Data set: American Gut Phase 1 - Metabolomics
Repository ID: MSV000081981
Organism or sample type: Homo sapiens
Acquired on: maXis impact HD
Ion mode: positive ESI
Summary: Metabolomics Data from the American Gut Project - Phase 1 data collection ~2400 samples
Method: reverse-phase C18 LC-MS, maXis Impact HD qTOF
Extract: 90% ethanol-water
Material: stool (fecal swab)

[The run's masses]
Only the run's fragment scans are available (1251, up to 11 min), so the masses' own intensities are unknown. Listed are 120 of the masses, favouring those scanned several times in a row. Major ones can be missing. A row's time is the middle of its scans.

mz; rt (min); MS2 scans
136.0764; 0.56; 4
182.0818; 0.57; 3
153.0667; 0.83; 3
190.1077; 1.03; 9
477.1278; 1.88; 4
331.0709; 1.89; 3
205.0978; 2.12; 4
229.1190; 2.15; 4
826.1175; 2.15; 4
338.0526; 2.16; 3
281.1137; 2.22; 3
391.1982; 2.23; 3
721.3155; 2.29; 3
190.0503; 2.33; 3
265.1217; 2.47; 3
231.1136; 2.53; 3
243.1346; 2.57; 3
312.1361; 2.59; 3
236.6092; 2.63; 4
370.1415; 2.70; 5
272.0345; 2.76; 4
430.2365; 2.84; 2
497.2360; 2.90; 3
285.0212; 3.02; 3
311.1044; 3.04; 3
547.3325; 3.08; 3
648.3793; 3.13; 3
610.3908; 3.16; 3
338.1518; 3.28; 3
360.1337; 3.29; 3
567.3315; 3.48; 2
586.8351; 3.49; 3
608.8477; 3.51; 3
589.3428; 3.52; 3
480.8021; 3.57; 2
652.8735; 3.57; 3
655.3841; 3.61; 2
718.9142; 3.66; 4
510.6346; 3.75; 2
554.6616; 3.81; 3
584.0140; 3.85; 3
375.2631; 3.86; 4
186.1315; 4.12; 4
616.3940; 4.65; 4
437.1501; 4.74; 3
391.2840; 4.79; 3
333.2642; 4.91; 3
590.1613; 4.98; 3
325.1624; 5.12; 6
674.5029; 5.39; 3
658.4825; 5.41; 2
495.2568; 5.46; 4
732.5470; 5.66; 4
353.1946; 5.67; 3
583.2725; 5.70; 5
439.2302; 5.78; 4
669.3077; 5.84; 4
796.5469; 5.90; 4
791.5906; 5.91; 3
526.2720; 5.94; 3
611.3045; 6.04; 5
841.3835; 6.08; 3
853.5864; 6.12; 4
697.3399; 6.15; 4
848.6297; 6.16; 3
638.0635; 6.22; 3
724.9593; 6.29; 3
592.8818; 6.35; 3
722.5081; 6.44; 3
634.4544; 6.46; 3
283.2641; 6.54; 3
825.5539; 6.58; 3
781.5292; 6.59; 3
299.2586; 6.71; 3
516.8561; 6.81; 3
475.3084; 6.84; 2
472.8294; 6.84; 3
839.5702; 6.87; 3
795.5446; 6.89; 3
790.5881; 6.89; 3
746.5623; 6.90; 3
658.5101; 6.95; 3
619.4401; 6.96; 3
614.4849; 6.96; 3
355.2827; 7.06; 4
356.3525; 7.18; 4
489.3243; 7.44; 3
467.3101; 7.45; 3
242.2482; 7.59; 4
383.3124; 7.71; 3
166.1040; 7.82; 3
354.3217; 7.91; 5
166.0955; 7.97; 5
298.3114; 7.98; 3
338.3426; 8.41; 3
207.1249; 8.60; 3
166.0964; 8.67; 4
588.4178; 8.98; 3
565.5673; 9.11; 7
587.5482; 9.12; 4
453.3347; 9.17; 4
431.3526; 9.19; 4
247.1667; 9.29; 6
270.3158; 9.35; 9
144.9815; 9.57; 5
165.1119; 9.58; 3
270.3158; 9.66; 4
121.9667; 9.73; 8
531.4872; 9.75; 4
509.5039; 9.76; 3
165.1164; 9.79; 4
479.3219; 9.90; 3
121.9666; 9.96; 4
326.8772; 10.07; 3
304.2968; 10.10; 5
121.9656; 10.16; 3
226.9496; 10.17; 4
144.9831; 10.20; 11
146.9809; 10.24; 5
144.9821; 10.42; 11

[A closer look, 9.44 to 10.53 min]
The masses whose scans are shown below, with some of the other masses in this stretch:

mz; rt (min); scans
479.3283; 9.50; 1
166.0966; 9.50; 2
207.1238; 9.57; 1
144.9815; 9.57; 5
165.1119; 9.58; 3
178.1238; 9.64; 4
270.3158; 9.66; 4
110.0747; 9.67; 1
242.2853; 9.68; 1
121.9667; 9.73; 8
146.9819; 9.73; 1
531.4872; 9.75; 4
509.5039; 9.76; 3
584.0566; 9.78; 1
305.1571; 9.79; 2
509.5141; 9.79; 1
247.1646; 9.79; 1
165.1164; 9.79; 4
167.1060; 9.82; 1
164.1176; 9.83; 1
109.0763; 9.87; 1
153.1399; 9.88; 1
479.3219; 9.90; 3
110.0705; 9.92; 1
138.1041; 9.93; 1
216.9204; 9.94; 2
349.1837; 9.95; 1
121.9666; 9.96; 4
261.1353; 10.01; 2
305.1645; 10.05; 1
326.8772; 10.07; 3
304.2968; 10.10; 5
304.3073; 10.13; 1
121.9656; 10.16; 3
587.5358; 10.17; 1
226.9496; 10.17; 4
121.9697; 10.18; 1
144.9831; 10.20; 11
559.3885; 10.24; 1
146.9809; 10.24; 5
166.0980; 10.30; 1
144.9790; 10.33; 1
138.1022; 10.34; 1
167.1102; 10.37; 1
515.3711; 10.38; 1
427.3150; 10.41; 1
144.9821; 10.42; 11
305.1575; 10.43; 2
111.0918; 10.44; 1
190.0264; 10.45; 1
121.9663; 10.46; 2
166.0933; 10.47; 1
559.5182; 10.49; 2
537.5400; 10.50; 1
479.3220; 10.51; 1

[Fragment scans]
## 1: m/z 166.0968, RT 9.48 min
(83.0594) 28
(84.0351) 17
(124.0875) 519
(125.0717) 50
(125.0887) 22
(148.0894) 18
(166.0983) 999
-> Ion C8H12N3O+, likely [M+H]+ of C8H11N3O; structure open. Confidence 0.99. Class: Organonitrogen compounds.
Annotated peaks:
  83.0594 C4H7N2+ (loss of C4H5NO)
  124.0875 C6H10N3+ (loss of C2H2O)
  125.0717 C6H9N2O+ (loss of C2H3N)
  166.0983 C8H12N3O+ precursor
Candidates for C8H11N3O [M+H]+, with the chance of each:
  N-(4,6-dimethylpyrimidin-2-yl)acetamide, CC(=O)Nc1nc(C)cc(C)n1: 0.05
  N-(2,5-dimethylpyrimidin-4-yl)acetamide, CC(=O)Nc1nc(C)ncc1C (in silico): 0.05
  other: 0.90

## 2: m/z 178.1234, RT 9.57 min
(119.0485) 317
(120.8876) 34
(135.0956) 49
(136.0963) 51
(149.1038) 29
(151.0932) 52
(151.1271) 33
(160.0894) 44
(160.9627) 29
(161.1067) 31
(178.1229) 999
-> Composition C11H16NO+; not identified further. A better scan would help confirm this. Confidence 0.90.
Annotated peaks:
  119.0485 C8H7O+ (loss of C3H9N)
  178.1229 C11H16NO+ precursor

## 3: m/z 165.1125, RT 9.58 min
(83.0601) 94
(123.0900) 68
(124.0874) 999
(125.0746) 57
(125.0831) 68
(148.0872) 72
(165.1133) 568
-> Tentative composition C8H13N4+. A better scan would help confirm this. Confidence 0.89.
Annotated peaks:
  83.0601 C4H7N2+ (loss of C4H6N2)
  124.0874 C6H10N3+ (loss of C2H3N)
  148.0872 C8H10N3+ (loss of NH3)
  165.1133 C8H13N4+ precursor

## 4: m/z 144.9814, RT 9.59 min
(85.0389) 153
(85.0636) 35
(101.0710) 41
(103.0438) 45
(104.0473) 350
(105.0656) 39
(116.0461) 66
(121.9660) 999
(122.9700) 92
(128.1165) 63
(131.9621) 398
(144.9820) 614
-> Tentative composition C2H7ClO3P+. A better scan would help confirm this. Much of the strong signal is not assigned to this ion.

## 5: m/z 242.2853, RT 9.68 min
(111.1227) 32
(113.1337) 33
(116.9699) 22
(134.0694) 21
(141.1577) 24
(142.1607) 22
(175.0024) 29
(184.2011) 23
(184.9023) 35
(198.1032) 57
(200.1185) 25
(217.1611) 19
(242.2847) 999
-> Tentative composition C16H36N+. A better scan would help confirm this.

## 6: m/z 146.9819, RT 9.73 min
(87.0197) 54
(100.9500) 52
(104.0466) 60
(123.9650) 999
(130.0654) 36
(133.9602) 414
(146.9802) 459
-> Reads as inorganic or metal-containing ion. Confidence 0.80.

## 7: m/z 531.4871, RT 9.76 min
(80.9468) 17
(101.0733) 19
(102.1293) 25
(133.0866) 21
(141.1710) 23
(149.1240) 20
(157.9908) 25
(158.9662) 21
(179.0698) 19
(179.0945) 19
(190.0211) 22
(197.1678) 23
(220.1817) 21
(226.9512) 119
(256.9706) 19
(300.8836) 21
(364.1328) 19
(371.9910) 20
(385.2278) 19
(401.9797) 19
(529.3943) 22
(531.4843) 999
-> Tentative composition C32H64N2NaO2+. This ion alone may not settle the call.

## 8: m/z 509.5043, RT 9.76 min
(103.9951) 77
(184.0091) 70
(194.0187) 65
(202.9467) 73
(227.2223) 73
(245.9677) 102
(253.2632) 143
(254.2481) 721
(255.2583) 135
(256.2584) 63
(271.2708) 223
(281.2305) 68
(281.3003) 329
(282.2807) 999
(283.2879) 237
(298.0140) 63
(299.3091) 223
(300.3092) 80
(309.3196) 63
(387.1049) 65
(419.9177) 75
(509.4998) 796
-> Tentative composition C32H65N2O2+. A better scan would help confirm this.

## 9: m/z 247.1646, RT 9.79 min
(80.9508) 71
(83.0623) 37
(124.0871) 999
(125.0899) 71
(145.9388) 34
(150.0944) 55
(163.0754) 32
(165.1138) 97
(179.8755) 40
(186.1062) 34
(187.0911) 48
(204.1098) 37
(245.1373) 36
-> Tentative composition C11H23N2O4+. A better scan would help confirm this. Confidence 0.80.

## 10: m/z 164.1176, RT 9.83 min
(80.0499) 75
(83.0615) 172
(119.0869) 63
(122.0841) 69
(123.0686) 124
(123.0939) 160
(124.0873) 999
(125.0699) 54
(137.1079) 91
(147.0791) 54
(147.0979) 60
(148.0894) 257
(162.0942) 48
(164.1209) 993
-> Small ions: 137.1079 C8H13N2+, 80.0499 C5H6N+. Ranked ion formulas (unconfirmed): C9H14N3+, score 0.14.

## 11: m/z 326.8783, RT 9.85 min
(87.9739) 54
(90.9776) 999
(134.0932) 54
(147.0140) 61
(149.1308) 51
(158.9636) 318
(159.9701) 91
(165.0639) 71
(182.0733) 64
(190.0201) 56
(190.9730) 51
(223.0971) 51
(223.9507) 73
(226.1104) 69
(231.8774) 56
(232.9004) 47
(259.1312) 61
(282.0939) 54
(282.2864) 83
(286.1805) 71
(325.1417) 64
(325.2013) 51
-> Likely salt cluster ion: C2H6O6Cl2Na4K+. A better scan would help confirm this. Confidence 0.82.

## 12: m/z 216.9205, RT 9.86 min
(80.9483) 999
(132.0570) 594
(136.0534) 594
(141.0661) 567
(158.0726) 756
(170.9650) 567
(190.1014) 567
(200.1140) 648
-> Reads as inorganic or metal-containing ion. A better scan would help confirm this. Confidence 0.77.

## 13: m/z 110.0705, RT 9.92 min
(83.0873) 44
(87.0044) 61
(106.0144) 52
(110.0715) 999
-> Tentative composition C5H8N3+. A better scan would help confirm this.

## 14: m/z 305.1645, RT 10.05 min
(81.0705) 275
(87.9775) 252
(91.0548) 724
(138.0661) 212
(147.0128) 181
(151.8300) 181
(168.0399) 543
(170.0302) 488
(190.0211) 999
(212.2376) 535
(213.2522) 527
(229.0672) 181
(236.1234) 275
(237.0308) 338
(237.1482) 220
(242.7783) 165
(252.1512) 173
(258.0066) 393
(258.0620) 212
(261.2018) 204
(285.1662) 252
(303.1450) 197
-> Small ions: 91.0548 C7H7+, 81.0705 C6H9+. Often a marker: 91.0548 (benzyl or tropylium); isomers are possible.

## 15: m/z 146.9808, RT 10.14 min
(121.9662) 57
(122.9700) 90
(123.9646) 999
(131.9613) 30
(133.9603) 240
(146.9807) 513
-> Reads as inorganic or metal-containing ion. Confidence 0.80.

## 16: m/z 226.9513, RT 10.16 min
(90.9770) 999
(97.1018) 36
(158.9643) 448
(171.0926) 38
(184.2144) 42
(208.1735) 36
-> Reads as salt cluster ion. Confidence 0.80.

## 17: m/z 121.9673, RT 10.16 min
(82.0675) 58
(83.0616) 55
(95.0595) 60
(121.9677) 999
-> Reads as inorganic or metal-containing ion. A better scan would help confirm this. Confidence 0.62.

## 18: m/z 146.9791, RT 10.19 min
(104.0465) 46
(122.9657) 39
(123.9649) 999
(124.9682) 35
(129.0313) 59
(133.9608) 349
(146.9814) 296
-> Reads as inorganic or metal-containing ion. Confidence 0.80.

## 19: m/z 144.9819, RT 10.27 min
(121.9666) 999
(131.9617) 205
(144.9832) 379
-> Reads as inorganic or metal-containing ion. Confidence 0.80.

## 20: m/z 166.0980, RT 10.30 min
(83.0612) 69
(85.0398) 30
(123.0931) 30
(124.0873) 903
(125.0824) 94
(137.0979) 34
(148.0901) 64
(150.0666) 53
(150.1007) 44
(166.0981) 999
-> Ion C8H12N3O+, likely [M+H]+ of C8H11N3O; structure open. Confidence 0.86.
Annotated peaks:
  83.0612 C4H7N2+ (loss of C4H5NO)
  124.0873 C6H10N3+ (loss of C2H2O)
  150.0666 C7H8N3O+ (loss of CH4)
  166.0981 C8H12N3O+ precursor
Candidates for C8H11N3O [M+H]+, with the chance of each:
  N-(2,5-dimethylpyrimidin-4-yl)acetamide, CC(=O)Nc1nc(C)ncc1C (in silico): 0.09
  CC(=O)Nc1cnc(C)nc1C (in silico): 0.04
  CC(=O)Nc1nc(C)cnc1C (in silico): 0.04
  other: 0.83

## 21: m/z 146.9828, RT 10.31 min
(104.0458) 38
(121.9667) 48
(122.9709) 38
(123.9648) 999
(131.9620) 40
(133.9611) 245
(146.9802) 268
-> Reads as inorganic or metal-containing ion. Confidence 0.80.

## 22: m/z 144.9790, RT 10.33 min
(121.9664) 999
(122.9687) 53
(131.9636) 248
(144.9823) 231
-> Reads as inorganic or metal-containing ion. Confidence 0.80.

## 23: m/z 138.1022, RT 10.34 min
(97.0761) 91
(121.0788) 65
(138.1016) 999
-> Composition C7H12N3+; not identified further. A better scan would help confirm this. Confidence 0.90.
Annotated peaks:
  97.0761 C5H9N2+ (loss of C2H3N)
  138.1016 C7H12N3+ precursor

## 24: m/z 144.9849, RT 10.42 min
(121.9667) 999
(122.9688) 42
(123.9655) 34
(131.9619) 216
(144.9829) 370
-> Reads as inorganic or metal-containing ion. A better scan would help confirm this. Confidence 0.57.

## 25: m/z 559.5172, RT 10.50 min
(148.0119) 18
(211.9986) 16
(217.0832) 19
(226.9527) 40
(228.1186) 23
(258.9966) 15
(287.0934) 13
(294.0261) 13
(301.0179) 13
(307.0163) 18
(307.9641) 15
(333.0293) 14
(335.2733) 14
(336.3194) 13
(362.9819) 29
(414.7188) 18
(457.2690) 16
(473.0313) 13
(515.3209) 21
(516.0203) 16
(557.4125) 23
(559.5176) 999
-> Composition C34H68N2NaO2+; not identified further. This ion alone may not settle the call.

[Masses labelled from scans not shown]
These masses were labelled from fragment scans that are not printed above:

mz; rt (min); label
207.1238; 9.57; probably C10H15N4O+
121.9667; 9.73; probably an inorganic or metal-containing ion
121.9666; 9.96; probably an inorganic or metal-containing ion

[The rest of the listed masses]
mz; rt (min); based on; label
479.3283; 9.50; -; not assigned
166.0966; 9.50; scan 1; probably C8H11N3O [M+H]+
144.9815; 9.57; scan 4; tentatively C2H7ClO3P+ (the spectrum may be mixed)
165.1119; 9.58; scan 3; tentatively C8H13N4+
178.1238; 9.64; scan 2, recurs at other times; probably C11H16NO+ (perhaps background, or a peak's tail)
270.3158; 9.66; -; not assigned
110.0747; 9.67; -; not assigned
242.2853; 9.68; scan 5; tentatively C16H36N+
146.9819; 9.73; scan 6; probably an inorganic or metal-containing ion
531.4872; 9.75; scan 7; tentatively C32H64N2NaO2+
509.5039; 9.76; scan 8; tentatively C32H65N2O2+
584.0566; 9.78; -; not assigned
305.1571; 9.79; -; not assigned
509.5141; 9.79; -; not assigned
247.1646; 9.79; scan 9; tentatively C11H23N2O4+
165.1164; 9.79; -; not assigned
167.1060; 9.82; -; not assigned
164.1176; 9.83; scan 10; not assigned
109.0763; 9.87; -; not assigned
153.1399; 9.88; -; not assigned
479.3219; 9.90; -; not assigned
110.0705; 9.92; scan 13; tentatively C5H8N3+
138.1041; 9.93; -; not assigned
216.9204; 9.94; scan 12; probably an inorganic or metal-containing ion
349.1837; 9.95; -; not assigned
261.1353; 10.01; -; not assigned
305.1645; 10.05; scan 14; not assigned
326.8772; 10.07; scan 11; probably a salt cluster ion
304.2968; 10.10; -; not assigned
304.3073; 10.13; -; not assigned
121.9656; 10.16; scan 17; probably an inorganic or metal-containing ion
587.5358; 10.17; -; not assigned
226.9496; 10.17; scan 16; probably a salt cluster ion
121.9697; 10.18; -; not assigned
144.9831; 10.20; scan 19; probably an inorganic or metal-containing ion
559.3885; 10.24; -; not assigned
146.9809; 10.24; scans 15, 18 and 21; probably an inorganic or metal-containing ion
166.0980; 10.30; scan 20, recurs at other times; probably C8H11N3O [M+H]+ (perhaps background, or a peak's tail)
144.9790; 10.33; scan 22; probably an inorganic or metal-containing ion
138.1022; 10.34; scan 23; probably C7H12N3+
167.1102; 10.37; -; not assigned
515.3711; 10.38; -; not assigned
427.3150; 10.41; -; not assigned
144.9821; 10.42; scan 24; probably an inorganic or metal-containing ion
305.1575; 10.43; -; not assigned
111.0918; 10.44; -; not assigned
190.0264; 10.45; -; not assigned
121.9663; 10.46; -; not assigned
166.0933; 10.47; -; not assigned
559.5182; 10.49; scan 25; probably C34H68N2NaO2+
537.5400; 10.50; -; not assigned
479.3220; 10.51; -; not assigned